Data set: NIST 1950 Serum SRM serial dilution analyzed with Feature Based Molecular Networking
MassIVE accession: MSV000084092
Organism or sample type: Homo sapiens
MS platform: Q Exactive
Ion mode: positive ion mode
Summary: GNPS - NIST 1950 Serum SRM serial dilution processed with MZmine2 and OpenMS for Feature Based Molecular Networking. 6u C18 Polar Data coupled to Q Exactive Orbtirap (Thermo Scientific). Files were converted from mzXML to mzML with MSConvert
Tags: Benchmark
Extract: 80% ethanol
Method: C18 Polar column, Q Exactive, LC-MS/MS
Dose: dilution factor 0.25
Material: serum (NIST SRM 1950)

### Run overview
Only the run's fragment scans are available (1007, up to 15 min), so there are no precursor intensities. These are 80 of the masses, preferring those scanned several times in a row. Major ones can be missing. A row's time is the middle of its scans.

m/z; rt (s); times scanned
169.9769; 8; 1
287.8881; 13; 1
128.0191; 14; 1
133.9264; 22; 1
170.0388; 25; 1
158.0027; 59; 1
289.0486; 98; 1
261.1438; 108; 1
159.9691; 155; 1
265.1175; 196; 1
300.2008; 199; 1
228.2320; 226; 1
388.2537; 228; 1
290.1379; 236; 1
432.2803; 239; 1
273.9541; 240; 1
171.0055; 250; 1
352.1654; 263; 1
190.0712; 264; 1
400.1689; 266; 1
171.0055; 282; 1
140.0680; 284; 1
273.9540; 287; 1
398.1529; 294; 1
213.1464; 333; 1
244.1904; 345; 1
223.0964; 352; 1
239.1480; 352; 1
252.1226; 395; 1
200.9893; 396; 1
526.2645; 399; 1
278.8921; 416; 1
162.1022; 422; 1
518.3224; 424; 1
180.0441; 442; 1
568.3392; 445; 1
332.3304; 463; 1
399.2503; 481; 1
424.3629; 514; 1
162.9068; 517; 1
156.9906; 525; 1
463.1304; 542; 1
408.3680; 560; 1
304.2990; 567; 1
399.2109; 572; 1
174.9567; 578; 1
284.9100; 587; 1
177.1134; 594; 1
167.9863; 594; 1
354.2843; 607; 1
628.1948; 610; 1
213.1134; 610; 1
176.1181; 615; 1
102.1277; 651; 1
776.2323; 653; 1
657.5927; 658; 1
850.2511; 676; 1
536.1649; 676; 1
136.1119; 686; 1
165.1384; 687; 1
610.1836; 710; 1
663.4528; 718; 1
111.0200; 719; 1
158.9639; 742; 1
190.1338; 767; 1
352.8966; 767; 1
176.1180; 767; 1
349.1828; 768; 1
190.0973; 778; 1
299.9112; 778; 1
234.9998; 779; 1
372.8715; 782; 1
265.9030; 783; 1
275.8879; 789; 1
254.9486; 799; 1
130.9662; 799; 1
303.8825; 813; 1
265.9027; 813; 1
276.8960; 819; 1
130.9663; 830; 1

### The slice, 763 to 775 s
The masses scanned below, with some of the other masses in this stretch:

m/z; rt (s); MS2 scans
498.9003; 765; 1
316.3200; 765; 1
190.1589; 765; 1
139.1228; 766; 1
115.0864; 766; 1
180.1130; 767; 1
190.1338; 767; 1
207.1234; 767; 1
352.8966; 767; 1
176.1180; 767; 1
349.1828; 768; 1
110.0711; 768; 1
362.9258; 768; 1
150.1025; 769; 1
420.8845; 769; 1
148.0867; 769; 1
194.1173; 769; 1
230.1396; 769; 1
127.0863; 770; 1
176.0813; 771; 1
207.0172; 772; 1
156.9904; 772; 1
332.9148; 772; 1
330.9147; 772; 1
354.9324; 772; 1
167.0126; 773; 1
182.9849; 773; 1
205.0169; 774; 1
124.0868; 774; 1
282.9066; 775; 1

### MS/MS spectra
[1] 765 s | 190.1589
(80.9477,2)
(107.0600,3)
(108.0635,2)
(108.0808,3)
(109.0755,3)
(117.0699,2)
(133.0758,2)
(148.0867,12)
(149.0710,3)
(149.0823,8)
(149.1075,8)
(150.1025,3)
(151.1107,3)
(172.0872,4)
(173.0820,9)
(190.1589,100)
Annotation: No confident match or formula.

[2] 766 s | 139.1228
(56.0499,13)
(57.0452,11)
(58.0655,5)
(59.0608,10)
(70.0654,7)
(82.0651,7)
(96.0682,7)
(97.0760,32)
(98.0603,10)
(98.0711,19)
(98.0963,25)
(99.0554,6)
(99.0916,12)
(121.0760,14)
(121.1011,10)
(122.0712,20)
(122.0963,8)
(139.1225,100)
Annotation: Best ion formula, uncertain: C8H15N2+. This spectrum alone may not be enough to confirm it.
Annotated peaks:
m/z 139.1225 C8H15N2+ precursor
m/z 122.0963 C8H12N+ (NH3 lost)
m/z 99.0916 C5H11N2+ (C3H4 lost)
m/z 98.0963 C6H12N+ (C2H3N lost)
m/z 97.0760 C5H9N2+ (C3H6 lost)
m/z 82.0651 C5H8N+ (C3H7N lost)
m/z 70.0654 C4H8N+ (C4H7N lost)
m/z 59.0608 C2H7N2+ (C6H8 lost)
m/z 58.0655 C3H8N+ (C5H7N lost)
m/z 57.0452 C2H5N2+ (C6H10 lost)
m/z 56.0499 C3H6N+ (C5H9N lost)

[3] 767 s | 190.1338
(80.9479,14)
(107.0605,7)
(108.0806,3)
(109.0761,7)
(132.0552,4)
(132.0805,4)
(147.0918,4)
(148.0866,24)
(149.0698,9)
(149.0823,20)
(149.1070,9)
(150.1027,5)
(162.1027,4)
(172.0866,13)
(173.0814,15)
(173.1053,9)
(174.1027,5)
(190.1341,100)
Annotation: Best ion formula, uncertain: C11H16N3+.

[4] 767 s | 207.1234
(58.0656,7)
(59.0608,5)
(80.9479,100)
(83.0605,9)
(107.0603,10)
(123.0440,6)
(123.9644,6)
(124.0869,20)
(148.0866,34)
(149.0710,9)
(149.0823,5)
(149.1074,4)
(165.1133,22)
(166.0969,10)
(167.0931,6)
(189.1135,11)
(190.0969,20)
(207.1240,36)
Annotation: Ion C10H15N4O+, likely [M+H]+ of C10H14N4O; structure open.
Annotated peaks:
m/z 207.1240 C10H15N4O+ precursor
m/z 190.0969 C10H12N3O+ (NH3 lost)
m/z 189.1135 C10H13N4+ (H2O lost)
m/z 167.0931 C7H11N4O+ (C3H4 lost)
m/z 166.0969 C8H12N3O+ (C2H3N lost)
m/z 165.1133 C8H13N4+ (C2H2O lost)
m/z 149.1074 C9H13N2+ (CH2N2O lost)
m/z 149.0823 C7H9N4+ (C3H6O lost)
m/z 149.0710 C8H9N2O+ (C2H6N2 lost)
m/z 148.0866 C8H10N3+ (C2H5NO lost)
m/z 124.0869 C6H10N3+ (C4H5NO lost)
m/z 107.0603 C6H7N2+ (C4H8N2O lost)
m/z 83.0605 C4H7N2+ (C6H8N2O lost)
m/z 59.0608 C2H7N2+ (C8H8N2O lost)
m/z 58.0656 C3H8N+ (C7H7N3O lost)

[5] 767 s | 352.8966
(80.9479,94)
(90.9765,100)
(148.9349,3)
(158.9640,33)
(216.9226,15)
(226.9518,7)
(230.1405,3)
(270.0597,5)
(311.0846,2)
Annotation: Likely inorganic or metal-containing ion.

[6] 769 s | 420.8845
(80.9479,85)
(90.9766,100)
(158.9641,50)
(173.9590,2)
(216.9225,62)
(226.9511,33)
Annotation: Likely inorganic or metal-containing ion.

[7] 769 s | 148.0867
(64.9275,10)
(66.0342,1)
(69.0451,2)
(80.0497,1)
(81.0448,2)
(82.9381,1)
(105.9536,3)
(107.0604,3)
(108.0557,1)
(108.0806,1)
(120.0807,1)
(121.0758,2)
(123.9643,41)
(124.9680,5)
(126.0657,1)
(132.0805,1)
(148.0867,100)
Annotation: Ion C8H10N3+, likely [M+H]+ of C8H9N3; structure open.

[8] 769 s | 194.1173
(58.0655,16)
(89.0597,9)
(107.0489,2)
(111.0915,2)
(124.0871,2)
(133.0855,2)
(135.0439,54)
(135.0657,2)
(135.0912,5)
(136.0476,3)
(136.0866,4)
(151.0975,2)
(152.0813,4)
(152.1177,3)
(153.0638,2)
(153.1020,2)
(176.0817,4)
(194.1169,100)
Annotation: The ion is C11H16NO2+.
Possible structures for C11H16NO2 [M]+ (probability):
(4-carboxyphenyl)methyl-trimethylazanium, C[N+](C)(C)Cc1ccc(C(=O)O)cc1 0.28
none of these 0.72
Annotated peaks:
m/z 194.1169 C11H16NO2+ precursor
m/z 135.0439 C8H7O2+ (C3H9N lost)
m/z 107.0489 C7H7O+ (C4H9NO lost)
m/z 58.0655 C3H8N+ (C8H8O2 lost)

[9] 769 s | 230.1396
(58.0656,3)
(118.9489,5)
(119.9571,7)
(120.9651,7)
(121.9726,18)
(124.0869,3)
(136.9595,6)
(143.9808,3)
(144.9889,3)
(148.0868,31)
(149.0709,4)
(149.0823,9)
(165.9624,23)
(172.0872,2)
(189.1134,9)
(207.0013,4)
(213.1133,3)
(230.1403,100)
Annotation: Best ion formula, uncertain: C12H16N5+.

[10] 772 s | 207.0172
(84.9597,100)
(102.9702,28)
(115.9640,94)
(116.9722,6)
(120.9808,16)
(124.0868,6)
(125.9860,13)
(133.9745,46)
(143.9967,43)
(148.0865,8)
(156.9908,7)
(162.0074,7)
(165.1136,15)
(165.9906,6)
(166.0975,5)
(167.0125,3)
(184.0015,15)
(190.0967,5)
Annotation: Likely inorganic or metal-containing ion.

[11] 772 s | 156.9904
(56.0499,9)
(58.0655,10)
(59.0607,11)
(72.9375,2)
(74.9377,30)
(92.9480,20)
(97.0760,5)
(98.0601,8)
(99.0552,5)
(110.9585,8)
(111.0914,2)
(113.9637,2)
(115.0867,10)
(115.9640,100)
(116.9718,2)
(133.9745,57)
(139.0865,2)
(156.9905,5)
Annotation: Likely inorganic or metal-containing ion.

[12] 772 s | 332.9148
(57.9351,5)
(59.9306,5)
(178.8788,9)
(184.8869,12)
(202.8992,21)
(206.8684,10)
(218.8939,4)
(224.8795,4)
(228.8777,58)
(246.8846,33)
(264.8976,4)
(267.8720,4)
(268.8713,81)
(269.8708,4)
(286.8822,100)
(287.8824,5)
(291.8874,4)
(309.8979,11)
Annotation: Likely inorganic or metal-containing ion.

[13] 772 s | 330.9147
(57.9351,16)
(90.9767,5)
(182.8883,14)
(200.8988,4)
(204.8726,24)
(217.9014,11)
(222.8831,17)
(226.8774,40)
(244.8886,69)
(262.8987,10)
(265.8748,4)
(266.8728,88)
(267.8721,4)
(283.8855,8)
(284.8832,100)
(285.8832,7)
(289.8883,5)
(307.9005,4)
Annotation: Likely inorganic or metal-containing ion.

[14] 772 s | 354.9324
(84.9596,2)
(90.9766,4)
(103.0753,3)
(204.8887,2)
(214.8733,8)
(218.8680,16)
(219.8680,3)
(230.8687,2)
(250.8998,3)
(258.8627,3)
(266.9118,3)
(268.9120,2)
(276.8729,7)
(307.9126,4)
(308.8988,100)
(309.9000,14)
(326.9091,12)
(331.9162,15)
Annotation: Likely inorganic or metal-containing ion.

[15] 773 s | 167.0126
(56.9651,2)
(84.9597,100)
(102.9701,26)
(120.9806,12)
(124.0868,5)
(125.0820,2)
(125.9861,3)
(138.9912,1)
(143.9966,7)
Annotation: Likely inorganic or metal-containing ion.

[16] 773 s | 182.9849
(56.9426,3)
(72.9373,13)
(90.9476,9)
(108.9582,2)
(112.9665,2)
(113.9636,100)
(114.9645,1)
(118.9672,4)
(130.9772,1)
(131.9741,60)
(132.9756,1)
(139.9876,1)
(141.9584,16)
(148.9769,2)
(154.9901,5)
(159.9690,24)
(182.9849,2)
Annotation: Likely inorganic or metal-containing ion.

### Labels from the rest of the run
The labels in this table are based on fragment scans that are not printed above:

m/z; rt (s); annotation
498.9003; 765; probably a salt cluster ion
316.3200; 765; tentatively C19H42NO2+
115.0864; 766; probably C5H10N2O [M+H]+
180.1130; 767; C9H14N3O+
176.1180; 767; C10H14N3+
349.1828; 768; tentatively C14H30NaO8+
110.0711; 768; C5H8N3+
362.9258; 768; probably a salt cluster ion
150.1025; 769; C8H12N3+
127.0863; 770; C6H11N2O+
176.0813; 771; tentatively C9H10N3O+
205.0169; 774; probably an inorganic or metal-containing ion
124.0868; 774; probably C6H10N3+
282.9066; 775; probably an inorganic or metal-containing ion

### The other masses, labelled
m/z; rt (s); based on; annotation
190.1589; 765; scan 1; unlabelled
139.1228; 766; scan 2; tentatively C8H15N2+
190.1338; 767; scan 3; tentatively C11H16N3+
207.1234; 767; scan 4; probably C10H14N4O [M+H]+
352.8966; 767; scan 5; probably an inorganic or metal-containing ion
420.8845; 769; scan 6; probably an inorganic or metal-containing ion
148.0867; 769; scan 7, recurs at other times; probably C8H9N3 [M+H]+ (perhaps background, or a peak's tail)
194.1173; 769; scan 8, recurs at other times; C11H16NO2+ (perhaps background, or a peak's tail)
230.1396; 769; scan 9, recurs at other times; tentatively C12H16N5+ (perhaps background, or a peak's tail)
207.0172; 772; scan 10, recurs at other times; probably an inorganic or metal-containing ion (perhaps background, or a peak's tail)
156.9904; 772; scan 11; probably an inorganic or metal-containing ion
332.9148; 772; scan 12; probably an inorganic or metal-containing ion
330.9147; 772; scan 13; probably an inorganic or metal-containing ion
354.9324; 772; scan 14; probably an inorganic or metal-containing ion
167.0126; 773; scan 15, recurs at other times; probably an inorganic or metal-containing ion (perhaps background, or a peak's tail)
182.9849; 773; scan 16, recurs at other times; probably an inorganic or metal-containing ion (perhaps background, or a peak's tail)